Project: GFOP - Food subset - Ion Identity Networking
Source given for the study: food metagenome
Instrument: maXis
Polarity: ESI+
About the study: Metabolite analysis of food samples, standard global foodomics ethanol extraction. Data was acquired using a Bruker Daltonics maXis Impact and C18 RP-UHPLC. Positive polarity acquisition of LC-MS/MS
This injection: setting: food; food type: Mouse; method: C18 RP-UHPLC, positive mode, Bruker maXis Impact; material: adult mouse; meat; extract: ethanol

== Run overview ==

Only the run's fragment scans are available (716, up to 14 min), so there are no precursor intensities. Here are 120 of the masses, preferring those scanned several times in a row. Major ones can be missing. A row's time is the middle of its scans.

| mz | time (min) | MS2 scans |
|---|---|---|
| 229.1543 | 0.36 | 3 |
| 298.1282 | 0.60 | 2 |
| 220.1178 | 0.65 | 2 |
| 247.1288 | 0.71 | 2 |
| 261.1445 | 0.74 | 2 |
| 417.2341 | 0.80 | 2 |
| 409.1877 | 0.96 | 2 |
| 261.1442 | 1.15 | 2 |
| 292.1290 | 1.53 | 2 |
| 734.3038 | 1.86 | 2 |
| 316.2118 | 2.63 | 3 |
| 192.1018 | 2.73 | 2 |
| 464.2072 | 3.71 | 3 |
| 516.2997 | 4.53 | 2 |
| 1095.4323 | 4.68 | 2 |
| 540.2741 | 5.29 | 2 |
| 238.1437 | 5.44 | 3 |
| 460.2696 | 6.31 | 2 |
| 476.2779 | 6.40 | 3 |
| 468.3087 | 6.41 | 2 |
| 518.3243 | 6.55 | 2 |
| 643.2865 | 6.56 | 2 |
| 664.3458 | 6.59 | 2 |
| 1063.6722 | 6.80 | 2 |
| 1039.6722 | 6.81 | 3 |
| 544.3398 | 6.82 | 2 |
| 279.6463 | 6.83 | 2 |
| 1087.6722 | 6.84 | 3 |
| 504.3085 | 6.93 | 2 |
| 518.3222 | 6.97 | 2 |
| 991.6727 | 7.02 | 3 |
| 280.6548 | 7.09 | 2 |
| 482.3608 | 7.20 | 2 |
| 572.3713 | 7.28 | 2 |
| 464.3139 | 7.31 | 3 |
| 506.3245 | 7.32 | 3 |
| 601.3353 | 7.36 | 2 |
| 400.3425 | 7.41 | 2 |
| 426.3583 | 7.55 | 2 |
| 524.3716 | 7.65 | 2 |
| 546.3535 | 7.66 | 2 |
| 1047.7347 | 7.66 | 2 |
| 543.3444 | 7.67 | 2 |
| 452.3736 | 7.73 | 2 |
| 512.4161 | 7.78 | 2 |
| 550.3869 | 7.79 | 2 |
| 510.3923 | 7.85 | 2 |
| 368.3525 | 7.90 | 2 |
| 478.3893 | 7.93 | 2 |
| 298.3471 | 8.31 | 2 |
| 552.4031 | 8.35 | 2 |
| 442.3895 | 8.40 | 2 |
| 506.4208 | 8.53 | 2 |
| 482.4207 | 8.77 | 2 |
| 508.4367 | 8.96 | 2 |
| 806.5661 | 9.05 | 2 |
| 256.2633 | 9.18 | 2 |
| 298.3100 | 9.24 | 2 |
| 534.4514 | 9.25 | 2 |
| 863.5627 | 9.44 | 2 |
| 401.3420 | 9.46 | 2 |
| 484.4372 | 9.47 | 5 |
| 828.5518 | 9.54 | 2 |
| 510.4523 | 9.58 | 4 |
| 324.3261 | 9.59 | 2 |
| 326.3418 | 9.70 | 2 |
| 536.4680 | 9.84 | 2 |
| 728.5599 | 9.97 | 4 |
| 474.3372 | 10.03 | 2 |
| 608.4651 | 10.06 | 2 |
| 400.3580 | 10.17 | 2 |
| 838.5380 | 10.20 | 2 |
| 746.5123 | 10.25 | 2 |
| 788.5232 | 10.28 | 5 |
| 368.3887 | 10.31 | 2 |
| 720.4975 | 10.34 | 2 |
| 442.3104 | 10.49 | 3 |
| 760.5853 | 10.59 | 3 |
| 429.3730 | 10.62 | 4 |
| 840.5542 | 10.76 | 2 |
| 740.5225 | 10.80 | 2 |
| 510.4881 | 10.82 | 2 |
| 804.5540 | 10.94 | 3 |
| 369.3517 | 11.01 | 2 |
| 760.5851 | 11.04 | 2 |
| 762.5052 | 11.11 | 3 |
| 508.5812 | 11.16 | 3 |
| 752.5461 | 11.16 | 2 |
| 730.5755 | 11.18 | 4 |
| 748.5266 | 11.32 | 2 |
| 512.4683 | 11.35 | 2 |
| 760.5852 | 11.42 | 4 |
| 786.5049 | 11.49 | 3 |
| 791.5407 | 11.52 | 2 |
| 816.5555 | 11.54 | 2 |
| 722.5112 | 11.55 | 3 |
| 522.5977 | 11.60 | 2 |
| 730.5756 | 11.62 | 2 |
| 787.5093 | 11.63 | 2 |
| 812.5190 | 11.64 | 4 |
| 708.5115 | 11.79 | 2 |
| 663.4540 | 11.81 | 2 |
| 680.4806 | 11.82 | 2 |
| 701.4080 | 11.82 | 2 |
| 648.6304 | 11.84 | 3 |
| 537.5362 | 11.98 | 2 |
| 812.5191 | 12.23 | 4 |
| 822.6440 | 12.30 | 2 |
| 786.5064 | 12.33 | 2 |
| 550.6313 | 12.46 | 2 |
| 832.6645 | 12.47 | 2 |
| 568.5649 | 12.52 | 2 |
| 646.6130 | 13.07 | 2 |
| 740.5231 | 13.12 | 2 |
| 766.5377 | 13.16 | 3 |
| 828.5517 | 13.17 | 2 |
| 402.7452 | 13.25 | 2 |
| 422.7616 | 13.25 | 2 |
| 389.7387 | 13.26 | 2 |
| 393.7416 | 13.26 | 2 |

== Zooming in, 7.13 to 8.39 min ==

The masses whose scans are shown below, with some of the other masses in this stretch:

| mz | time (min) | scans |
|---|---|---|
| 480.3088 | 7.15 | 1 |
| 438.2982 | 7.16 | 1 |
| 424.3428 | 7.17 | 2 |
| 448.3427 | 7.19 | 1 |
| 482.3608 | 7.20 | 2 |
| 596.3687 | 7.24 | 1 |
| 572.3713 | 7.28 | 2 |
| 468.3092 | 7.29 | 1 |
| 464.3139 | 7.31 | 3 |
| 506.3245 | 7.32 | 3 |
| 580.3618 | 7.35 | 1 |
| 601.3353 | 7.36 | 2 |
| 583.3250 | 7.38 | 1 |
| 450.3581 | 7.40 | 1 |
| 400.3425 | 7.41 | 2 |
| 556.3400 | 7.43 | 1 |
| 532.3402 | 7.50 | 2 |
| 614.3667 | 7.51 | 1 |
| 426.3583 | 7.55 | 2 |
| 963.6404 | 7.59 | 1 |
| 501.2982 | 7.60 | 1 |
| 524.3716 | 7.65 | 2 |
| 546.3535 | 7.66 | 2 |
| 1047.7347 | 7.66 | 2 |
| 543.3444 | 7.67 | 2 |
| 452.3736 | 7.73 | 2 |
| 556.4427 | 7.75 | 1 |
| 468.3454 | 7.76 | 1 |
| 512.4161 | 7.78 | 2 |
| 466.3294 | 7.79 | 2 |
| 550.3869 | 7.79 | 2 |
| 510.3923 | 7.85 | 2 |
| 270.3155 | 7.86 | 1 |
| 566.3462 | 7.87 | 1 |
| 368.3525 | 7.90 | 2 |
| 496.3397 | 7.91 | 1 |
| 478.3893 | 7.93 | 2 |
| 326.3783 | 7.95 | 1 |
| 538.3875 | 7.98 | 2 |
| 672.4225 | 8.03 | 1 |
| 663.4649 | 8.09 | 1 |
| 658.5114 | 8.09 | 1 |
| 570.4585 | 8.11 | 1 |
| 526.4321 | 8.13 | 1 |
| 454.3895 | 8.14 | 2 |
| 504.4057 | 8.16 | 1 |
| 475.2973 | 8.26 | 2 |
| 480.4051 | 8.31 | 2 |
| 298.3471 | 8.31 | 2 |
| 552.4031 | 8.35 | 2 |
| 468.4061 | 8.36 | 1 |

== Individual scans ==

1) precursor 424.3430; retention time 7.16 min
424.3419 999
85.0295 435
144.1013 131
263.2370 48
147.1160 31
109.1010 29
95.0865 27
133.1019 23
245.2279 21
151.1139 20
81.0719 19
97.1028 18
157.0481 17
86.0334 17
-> CAR 18:2, C25H45NO4, [M+H]+; acylcarnitine by its class-specific fragments.
Assigned peaks:
424.3419 = C25H46NO4+ precursor
263.2370 = C18H31O+
144.1013 = C7H14NO2+
133.1019 = C10H13+
109.1010 = C8H13+
95.0865 = C7H11+

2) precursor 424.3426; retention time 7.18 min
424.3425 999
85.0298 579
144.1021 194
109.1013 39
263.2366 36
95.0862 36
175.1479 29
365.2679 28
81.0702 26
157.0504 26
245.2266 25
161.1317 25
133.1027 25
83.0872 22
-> acylcarnitine; CAR 18:2; C25H45NO4; [M+H]+.
Assigned peaks:
424.3425 = C25H46NO4+ precursor
365.2679 = C22H37O4+ (C3H9N lost)
263.2366 = C18H31O+
245.2266 = C18H29+
175.1479 = C13H19+
157.0504 = C7H9O4+
144.1021 = C7H14NO2+
109.1013 = C8H13+
95.0862 = C7H11+
81.0702 = C6H9+

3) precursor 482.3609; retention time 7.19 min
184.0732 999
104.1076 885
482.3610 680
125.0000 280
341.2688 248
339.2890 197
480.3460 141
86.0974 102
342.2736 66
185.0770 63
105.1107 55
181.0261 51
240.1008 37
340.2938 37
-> Tentative: LPC O-16:0 (C24H52NO6P, [M+H]+). Belongs to ether lysophosphatidylcholine.
Assigned peaks:
482.3610 = C24H53NO6P+ precursor
184.0732 = C5H15NO4P+
125.0000 = C2H6O4P+
104.1076 = C5H14NO+
86.0974 = C5H12N+

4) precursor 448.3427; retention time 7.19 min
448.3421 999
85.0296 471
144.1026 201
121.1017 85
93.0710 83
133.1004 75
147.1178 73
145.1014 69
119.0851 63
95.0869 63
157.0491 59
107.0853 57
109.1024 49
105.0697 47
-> Ion formula C27H46NO4+; adduct and structure open. Class: Fatty Acyls.
Assigned peaks:
448.3421 = C27H46NO4+ precursor
157.0491 = C7H9O4+
147.1178 = C11H15+
145.1014 = C11H13+
144.1026 = C7H14NO2+
133.1004 = C10H13+
121.1017 = C9H13+
119.0851 = C9H11+
107.0853 = C8H11+
105.0697 = C8H9+
93.0710 = C7H9+

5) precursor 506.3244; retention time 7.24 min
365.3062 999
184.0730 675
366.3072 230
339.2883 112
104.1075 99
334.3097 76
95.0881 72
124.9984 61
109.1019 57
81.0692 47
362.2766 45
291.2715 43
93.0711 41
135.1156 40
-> Ion formula C25H49NO7P+; adduct and structure open. Class: Glycerophospholipids.
Assigned peaks:
365.3062 = C23H41O3+
334.3097 = C22H40NO+
184.0730 = C5H15NO4P+
109.1019 = C8H13+
104.1075 = C5H14NO+
81.0692 = C6H9+

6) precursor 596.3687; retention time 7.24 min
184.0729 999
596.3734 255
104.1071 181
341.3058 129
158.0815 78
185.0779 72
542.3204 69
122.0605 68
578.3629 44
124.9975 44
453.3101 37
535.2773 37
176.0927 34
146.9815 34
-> [M+H]+ of LPC 24:6, C32H54NO7P.
Assigned peaks:
596.3734 = C32H55NO7P+ precursor
578.3629 = C32H53NO6P+ (H2O lost)
341.3058 = C21H41O3+
184.0729 = C5H15NO4P+
158.0815 = C7H12NO3+
122.0605 = C7H8NO+
104.1071 = C5H14NO+

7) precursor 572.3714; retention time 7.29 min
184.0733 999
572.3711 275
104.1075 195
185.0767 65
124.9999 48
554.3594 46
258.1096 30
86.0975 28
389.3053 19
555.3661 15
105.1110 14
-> Level 3: LPC 22:4 | C30H54NO7P | [M+H]+.
Assigned peaks:
572.3711 = C30H55NO7P+ precursor
554.3594 = C30H53NO6P+ (H2O lost)
184.0733 = C5H15NO4P+
124.9999 = C2H6O4P+
104.1075 = C5H14NO+

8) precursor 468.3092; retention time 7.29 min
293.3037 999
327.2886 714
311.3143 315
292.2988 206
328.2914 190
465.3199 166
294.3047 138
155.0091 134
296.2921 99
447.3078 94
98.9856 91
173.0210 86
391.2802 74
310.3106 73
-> Ion formula C22H47NO7P+; adduct and structure open. This scan alone may not settle the call.

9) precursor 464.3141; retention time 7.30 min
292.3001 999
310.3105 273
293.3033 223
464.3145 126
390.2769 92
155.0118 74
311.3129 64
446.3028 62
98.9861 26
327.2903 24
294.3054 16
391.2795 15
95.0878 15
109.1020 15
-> Likely formula C23H46NO6P ([M+H]+, ion C23H47NO6P+). Class: Glycerophospholipids.
Assigned peaks:
464.3145 = C23H47NO6P+ precursor
446.3028 = C23H45NO5P+ (H2O lost)
390.2769 = C20H41NO4P+ (C3H6O2 lost)
310.3105 = C20H40NO+
292.3001 = C20H38N+
Candidates for C23H46NO6P [M+H]+, with the chance of each:
CCCCCC=CCC=CCCCCCCCCNCCOP(=O)(O)OCC(O)CO (in silico): 0.14
none of these: 0.86

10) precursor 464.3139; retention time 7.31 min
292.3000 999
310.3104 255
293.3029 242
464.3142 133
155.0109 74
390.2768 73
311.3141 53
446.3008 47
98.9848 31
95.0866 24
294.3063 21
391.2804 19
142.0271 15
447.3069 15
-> Likely formula C23H46NO6P ([M+H]+, ion C23H47NO6P+). Class: Glycerophospholipids.
Assigned peaks:
464.3142 = C23H47NO6P+ precursor
390.2768 = C20H41NO4P+ (C3H6O2 lost)
310.3104 = C20H40NO+
292.3000 = C20H38N+
155.0109 = C3H8O5P+
Candidates for C23H46NO6P [M+H]+, with the chance of each:
CCCCCC=CCC=CCCCCCCCCNCCOP(=O)(O)OCC(O)CO (in silico): 0.14
none of these: 0.86

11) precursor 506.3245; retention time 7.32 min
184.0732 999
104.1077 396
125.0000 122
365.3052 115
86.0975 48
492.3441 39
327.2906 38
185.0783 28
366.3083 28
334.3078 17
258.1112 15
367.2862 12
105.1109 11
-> Ion formula C25H49NO7P+; adduct and structure open. Class: Glycerophospholipids.
Assigned peaks:
365.3052 = C23H41O3+
184.0732 = C5H15NO4P+
125.0000 = C2H6O4P+
104.1077 = C5H14NO+
86.0975 = C5H12N+

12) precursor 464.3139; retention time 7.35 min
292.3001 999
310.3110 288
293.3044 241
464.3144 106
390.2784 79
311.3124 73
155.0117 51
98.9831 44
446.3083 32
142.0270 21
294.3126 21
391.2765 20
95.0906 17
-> Likely formula C23H46NO6P ([M+H]+, ion C23H47NO6P+). Class: Glycerophospholipids.
Assigned peaks:
464.3144 = C23H47NO6P+ precursor
390.2784 = C20H41NO4P+ (C3H6O2 lost)
310.3110 = C20H40NO+
292.3001 = C20H38N+
Candidates for C23H46NO6P [M+H]+, with the chance of each:
CCCCCC=CCC=CCCCCCCCCNCCOP(=O)(O)OCC(O)CO (in silico): 0.14
none of these: 0.86

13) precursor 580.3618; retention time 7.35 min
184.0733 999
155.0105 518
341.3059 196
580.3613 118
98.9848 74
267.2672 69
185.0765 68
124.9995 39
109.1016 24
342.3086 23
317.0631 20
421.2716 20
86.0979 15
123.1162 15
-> Likely formula C28H54NO9P ([M+H]+, ion C28H55NO9P+). Class: Glycerophospholipids.
Assigned peaks:
580.3613 = C28H55NO9P+ precursor
341.3059 = C21H41O3+
184.0733 = C5H15NO4P+
155.0105 = C3H8O5P+
98.9848 = H4O4P+

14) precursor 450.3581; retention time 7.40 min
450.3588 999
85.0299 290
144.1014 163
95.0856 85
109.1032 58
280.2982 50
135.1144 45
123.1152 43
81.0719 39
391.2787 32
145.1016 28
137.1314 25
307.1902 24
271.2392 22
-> Ion formula C27H48NO4+; adduct and structure open. This scan alone may not settle the call.

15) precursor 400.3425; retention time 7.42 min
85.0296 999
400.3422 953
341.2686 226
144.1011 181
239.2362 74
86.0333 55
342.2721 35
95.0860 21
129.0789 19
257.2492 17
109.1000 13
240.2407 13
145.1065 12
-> Fragments are those of a acylcarnitine. Mass fits CAR 16:0, C23H45NO4, as [M+H]+.
Assigned peaks:
400.3422 = C23H46NO4+ precursor
341.2686 = C20H37O4+ (C3H9N lost)
144.1011 = C7H14NO2+

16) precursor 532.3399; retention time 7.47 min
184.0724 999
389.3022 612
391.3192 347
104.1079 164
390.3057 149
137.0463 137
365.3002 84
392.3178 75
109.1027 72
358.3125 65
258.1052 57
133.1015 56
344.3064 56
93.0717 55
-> Tentative composition C27H51NO7P+. Class: Glycerophospholipids.
Assigned peaks:
392.3178 = C24H42NO3+
137.0463 = C7H7NO2+•
133.1015 = C10H13+
104.1079 = C5H14NO+

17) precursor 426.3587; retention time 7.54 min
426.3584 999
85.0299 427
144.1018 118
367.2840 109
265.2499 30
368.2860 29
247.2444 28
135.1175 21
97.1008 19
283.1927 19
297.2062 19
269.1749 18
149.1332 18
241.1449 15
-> acylcarnitine; CAR 18:1; C25H47NO4; [M+H]+.
Assigned peaks:
426.3584 = C25H48NO4+ precursor
367.2840 = C22H39O4+ (C3H9N lost)
297.2062 = C17H29O4+
269.1749 = C15H25O4+
149.1332 = C11H17+
144.1018 = C7H14NO2+
135.1175 = C10H15+
97.1008 = C7H13+

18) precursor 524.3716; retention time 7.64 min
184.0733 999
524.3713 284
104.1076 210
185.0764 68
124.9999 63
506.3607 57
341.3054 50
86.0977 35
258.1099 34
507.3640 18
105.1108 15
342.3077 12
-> Fragments are those of a lysophosphatidylcholine. Mass fits LPC 18:0, C26H54NO7P, as [M+H]+.
Assigned peaks:
524.3713 = C26H55NO7P+ precursor
506.3607 = C26H53NO6P+ (H2O lost)
341.3054 = C21H41O3+
184.0733 = C5H15NO4P+
124.9999 = C2H6O4P+
104.1076 = C5H14NO+

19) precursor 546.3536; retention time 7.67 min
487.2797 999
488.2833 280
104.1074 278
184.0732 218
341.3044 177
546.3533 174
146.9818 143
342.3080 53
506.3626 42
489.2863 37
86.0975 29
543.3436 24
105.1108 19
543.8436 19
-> Appears at about the same time as scan 18, and together they fit one molecule, C26H54NO7P, as [M+H]+ there and [M+Na]+ here. Level 3: C26H54NO7P | [M+Na]+ | LPC 18:0 or isomer. Branching and the place of the chain on the backbone are not determined. Compound class: lysophosphatidylcholine.
Assigned peaks:
546.3533 = C26H54NNaO7P+ precursor
487.2797 = C23H45NaO7P+ (C3H9N lost)
341.3044 = C21H41O3+
146.9818 = C2H5NaO4P+
104.1074 = C5H14NO+

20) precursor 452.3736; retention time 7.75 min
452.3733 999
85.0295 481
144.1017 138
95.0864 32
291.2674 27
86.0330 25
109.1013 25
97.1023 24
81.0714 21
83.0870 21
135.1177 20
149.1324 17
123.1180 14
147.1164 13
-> Ion formula C27H50NO4+; adduct and structure open. Class: Fatty Acyls.
Assigned peaks:
452.3733 = C27H50NO4+ precursor
144.1017 = C7H14NO2+
135.1177 = C10H15+
109.1013 = C8H13+
97.1023 = C7H13+
95.0864 = C7H11+
85.0295 = C4H5O2+

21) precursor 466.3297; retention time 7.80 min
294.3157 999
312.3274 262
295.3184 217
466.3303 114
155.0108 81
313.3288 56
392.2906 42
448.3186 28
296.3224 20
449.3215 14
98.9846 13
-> Likely formula C23H48NO6P ([M+H]+, ion C23H49NO6P+). Class: Glycerophospholipids.
Assigned peaks:
466.3303 = C23H49NO6P+ precursor
312.3274 = C20H42NO+
294.3157 = C20H40N+
155.0108 = C3H8O5P+
Candidates for C23H48NO6P [M+H]+, with the chance of each:
CCCCCCCCC=CCCCCCCCCNCCOP(=O)(O)OCC(O)CO (in silico): 0.09
none of these: 0.91

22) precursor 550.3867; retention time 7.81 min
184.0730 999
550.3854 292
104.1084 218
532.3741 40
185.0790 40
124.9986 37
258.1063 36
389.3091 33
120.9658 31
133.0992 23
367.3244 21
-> [M+H]+ of LPC 20:1, C28H56NO7P (rule-based lipid annotation).
Assigned peaks:
550.3854 = C28H57NO7P+ precursor
184.0730 = C5H15NO4P+

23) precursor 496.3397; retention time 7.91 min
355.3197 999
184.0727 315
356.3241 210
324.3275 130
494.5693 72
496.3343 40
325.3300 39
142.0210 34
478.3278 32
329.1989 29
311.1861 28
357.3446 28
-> Ion formula C24H51NO7P+; adduct and structure open.

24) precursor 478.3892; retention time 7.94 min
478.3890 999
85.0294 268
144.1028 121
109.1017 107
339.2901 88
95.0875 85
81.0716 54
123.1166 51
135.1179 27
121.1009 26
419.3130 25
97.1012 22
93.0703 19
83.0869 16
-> Ion formula C29H52NO4+; adduct and structure open. Class: Fatty Acyls. This scan alone may not settle the call.
Assigned peaks:
478.3890 = C29H52NO4+ precursor
339.2901 = C21H39O3+
144.1028 = C7H14NO2+
135.1179 = C10H15+
123.1166 = C9H15+
121.1009 = C9H13+
109.1017 = C8H13+
97.1012 = C7H13+
93.0703 = C7H9+
85.0294 = C4H5O2+

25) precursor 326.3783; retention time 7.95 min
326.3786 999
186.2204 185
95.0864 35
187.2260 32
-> [M]+ of C22H48N; probably Didecyl-dimethylammonium, CCCCCCCCCC[N+](C)(C)CCCCCCCCCC or a near isomer.

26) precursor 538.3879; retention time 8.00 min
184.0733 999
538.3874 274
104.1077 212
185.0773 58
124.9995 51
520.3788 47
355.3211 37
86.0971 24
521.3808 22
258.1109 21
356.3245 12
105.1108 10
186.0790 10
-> Fragments are those of a lysophosphatidylcholine. Mass fits LPC 19:0, C27H56NO7P, as [M+H]+. The spectrum gives chain length, not branching or attachment site.
Assigned peaks:
538.3874 = C27H57NO7P+ precursor
520.3788 = C27H55NO6P+ (H2O lost)
184.0733 = C5H15NO4P+
124.9995 = C2H6O4P+
104.1077 = C5H14NO+

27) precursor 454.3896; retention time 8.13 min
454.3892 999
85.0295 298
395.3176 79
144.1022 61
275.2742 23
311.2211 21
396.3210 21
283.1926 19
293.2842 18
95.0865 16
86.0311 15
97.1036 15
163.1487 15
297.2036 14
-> Lipid: CAR 20:1 (C27H51NO4, [M+H]+).
Assigned peaks:
454.3892 = C27H52NO4+ precursor
395.3176 = C24H43O4+ (C3H9N lost)
311.2211 = C18H31O4+
293.2842 = C20H37O+
275.2742 = C20H35+
163.1487 = C12H19+
144.1022 = C7H14NO2+
95.0865 = C7H11+
85.0295 = C4H5O2+

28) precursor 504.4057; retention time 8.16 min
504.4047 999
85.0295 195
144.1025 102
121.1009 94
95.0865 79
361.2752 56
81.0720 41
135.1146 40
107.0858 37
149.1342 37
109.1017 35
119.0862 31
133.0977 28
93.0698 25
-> Ion formula C31H54NO4+; adduct and structure open.
Assigned peaks:
504.4047 = C31H54NO4+ precursor
361.2752 = C23H37O3+
144.1025 = C7H14NO2+
121.1009 = C9H13+
119.0862 = C9H11+
109.1017 = C8H13+
107.0858 = C8H11+
95.0865 = C7H11+
93.0698 = C7H9+
85.0295 = C4H5O2+

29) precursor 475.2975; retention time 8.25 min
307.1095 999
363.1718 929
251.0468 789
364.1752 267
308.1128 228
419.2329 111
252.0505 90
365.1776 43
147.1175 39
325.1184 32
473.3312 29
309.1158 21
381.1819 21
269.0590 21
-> Likely formula C28H43O4P ([M+H]+, ion C28H44O4P+). Class: Organic phosphoric acids and derivatives.
Assigned peaks:
363.1718 = C20H28O4P+
307.1095 = C16H20O4P+
251.0468 = C12H12O4P+

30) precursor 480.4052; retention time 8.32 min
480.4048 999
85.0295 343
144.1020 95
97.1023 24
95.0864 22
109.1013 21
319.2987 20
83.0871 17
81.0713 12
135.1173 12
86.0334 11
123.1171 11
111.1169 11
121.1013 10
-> Ion formula C29H54NO4+; adduct and structure open. This scan alone may not settle the call.

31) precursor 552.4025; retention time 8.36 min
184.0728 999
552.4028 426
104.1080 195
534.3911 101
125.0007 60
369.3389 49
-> Fragments are those of a lysophosphatidylcholine. Mass fits LPC 20:0, C28H58NO7P, as [M+H]+.
Assigned peaks:
552.4028 = C28H59NO7P+ precursor
534.3911 = C28H57NO6P+ (H2O lost)
184.0728 = C5H15NO4P+
125.0007 = C2H6O4P+
104.1080 = C5H14NO+

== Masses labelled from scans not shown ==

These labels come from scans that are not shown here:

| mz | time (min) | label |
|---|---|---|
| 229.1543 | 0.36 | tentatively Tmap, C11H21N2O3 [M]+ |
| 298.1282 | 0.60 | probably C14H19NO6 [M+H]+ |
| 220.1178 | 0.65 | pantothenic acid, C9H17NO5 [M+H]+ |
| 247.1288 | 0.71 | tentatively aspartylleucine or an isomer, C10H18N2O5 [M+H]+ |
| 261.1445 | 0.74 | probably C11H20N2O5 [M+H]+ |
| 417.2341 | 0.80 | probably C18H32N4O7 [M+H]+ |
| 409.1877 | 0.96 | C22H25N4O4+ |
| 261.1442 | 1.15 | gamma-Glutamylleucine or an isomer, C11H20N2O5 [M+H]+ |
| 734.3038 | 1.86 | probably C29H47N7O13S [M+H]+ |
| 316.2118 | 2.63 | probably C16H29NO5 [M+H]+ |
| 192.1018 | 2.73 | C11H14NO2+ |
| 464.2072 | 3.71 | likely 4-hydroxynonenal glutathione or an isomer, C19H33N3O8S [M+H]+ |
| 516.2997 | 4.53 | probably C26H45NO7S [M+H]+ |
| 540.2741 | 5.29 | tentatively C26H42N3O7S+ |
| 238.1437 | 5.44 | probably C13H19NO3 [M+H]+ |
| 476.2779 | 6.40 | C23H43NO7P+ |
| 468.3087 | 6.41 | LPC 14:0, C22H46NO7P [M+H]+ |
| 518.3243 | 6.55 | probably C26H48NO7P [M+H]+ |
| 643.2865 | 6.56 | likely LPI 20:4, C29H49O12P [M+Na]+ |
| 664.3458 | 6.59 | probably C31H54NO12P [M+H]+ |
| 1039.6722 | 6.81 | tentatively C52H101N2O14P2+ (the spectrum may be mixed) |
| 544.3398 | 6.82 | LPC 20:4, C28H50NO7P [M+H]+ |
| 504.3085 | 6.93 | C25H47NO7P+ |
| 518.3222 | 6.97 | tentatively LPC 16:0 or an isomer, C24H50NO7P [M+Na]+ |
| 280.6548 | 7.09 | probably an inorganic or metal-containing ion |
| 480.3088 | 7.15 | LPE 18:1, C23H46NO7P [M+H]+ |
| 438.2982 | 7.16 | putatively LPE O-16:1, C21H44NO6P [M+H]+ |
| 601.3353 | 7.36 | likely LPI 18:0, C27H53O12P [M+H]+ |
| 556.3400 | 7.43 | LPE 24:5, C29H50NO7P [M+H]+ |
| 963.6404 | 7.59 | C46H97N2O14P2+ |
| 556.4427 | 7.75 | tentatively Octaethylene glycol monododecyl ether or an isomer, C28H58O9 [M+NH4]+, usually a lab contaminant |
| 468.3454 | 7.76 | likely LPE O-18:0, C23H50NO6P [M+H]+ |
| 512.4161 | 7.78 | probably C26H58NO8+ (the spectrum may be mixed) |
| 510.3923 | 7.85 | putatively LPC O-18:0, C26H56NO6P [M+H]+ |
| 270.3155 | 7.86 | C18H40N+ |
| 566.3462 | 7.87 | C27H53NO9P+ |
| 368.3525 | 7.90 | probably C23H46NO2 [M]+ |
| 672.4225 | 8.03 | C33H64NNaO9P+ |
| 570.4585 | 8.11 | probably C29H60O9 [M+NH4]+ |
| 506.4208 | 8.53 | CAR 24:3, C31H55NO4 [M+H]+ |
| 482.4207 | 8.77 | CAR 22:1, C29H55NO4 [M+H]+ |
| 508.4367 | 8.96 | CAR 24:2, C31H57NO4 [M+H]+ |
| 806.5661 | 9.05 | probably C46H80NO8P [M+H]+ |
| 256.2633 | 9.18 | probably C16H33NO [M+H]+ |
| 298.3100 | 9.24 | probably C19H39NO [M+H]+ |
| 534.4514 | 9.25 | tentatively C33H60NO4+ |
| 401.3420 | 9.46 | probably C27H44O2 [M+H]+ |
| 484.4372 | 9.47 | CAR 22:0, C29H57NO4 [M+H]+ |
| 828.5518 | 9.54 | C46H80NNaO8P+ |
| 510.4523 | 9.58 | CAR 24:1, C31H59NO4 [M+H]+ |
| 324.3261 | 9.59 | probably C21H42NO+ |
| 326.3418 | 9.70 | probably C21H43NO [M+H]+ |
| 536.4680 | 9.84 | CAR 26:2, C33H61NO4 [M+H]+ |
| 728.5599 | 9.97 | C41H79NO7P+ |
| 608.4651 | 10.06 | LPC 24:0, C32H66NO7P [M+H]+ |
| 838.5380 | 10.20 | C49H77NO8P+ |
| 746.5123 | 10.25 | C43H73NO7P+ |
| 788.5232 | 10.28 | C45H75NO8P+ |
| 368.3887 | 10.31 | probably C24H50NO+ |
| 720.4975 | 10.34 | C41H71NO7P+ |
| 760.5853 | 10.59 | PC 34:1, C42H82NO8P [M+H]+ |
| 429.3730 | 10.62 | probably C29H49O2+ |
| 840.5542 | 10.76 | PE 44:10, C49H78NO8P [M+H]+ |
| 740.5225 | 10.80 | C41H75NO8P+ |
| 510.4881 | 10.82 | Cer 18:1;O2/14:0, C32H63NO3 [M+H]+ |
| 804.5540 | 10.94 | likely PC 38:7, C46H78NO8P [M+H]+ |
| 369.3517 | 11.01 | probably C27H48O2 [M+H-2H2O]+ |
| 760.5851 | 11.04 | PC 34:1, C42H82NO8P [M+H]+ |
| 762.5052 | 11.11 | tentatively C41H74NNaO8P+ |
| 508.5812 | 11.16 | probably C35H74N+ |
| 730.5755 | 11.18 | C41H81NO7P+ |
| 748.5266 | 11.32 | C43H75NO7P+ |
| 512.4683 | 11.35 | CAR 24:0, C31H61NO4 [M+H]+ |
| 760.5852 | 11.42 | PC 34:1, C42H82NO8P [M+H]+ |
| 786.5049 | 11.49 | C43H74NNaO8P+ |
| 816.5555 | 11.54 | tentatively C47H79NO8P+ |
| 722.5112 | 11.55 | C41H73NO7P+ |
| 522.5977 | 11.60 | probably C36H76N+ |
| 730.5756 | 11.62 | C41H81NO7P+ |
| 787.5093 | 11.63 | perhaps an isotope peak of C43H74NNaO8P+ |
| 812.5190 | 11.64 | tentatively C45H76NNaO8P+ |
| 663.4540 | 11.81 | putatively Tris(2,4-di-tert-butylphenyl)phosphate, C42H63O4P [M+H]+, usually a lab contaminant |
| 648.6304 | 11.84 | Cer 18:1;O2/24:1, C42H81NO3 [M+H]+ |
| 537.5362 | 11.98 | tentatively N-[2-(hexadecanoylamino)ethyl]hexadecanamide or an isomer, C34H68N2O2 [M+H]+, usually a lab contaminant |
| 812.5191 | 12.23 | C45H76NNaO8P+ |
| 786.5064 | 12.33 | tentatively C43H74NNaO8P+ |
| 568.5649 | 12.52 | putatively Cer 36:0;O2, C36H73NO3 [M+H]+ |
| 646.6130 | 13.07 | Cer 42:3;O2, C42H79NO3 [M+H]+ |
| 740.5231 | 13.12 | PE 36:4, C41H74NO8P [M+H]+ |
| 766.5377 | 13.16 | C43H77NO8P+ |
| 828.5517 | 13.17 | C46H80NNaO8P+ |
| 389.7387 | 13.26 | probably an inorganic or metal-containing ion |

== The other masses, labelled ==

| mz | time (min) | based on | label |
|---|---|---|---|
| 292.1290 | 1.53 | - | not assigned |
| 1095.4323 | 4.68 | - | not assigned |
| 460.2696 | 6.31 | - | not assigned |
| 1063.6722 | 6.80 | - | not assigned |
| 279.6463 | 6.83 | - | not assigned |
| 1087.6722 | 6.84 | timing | probably [2M+H]+ of the molecule that gives 544.3398 (LPC 20:4) |
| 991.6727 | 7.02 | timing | probably [2M+H]+ of the molecule that gives 518.3222 (tentatively LPC 16:0 or an isomer) |
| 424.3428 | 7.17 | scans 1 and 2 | CAR 18:2, C25H45NO4 [M+H]+ |
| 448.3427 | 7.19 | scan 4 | C27H46NO4+ |
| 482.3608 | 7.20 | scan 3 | tentatively LPC O-16:0 or an isomer, C24H52NO6P [M+H]+ |
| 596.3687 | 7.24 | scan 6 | LPC 24:6, C32H54NO7P [M+H]+ |
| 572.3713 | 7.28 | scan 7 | LPC 22:4, C30H54NO7P [M+H]+ |
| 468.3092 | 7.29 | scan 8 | probably C22H47NO7P+ |
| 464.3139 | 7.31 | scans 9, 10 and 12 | probably C23H46NO6P [M+H]+ |
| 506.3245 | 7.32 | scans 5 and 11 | C25H49NO7P+ |
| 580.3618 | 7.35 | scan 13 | probably C28H54NO9P [M+H]+ |
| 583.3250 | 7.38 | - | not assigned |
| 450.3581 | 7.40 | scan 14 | probably C27H48NO4+ |
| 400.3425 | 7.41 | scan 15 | CAR 16:0, C23H45NO4 [M+H]+ |
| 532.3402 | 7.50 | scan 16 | tentatively C27H51NO7P+ |
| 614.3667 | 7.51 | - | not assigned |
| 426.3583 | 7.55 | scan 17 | CAR 18:1, C25H47NO4 [M+H]+ |
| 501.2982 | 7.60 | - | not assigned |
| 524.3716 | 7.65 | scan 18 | LPC 18:0, C26H54NO7P [M+H]+ |
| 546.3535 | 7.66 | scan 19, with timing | probably [M+Na]+ of the molecule that gives 524.3716 (LPC 18:0) |
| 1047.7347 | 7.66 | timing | probably [2M+H]+ of the molecule that gives 524.3716 (LPC 18:0) |
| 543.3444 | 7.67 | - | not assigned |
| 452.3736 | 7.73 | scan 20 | C27H50NO4+ |
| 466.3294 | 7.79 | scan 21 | probably C23H48NO6P [M+H]+ |
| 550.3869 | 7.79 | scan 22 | LPC 20:1, C28H56NO7P [M+H]+ |
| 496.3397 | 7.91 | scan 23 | probably C24H51NO7P+ |
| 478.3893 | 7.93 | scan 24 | probably C29H52NO4+ |
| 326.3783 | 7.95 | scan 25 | likely Didecyl-dimethylammonium or an isomer, C22H48N [M]+, usually a lab contaminant |
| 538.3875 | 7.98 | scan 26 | LPC 19:0, C27H56NO7P [M+H]+ |
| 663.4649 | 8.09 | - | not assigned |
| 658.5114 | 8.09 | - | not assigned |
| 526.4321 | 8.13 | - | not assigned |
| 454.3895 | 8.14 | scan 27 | CAR 20:1, C27H51NO4 [M+H]+ |
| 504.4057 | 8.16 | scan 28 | C31H54NO4+ |
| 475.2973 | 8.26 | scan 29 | probably C28H43O4P [M+H]+ |
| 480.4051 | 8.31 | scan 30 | probably C29H54NO4+ |
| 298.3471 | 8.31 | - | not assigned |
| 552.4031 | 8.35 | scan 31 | LPC 20:0, C28H58NO7P [M+H]+ |
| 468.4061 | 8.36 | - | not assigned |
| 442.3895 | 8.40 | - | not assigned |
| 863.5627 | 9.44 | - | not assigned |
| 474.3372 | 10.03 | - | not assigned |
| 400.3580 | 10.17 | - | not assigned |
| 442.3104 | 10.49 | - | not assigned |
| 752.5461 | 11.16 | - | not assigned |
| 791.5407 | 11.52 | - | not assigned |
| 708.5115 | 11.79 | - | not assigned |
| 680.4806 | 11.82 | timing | probably [M+NH4]+ of the molecule that gives 663.4540 (putatively Tris(2,4-di-tert-butylphenyl)phosphate), usually a lab contaminant |
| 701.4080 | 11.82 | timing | probably [M+K]+ of the molecule that gives 663.4540 (putatively Tris(2,4-di-tert-butylphenyl)phosphate), usually a lab contaminant |
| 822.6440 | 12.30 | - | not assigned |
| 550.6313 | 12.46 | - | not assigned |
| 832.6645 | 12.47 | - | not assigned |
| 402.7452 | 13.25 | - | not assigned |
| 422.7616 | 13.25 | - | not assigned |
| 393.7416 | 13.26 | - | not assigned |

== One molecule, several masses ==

- At 6.82 min, 2 masses probably come from one molecule, LPC 20:4 (C28H50NO7P): 544.3398 [M+H]+ and 1087.6722 [2M+H]+.
- At 6.97 min, 2 masses probably come from one molecule, tentatively LPC 16:0 or an isomer (C24H50NO7P): 518.3222 [M+Na]+ and 991.6727 [2M+H]+.
- At 7.65 min, 3 masses probably come from one molecule, LPC 18:0 (C26H54NO7P): 524.3716 [M+H]+, 546.3535 [M+Na]+ and 1047.7347 [2M+H]+.
- At 11.81 min, 3 masses probably come from one molecule, putatively Tris(2,4-di-tert-butylphenyl)phosphate (C42H63O4P), usually a lab contaminant: 663.4540 [M+H]+, 680.4806 [M+NH4]+ and 701.4080 [M+K]+.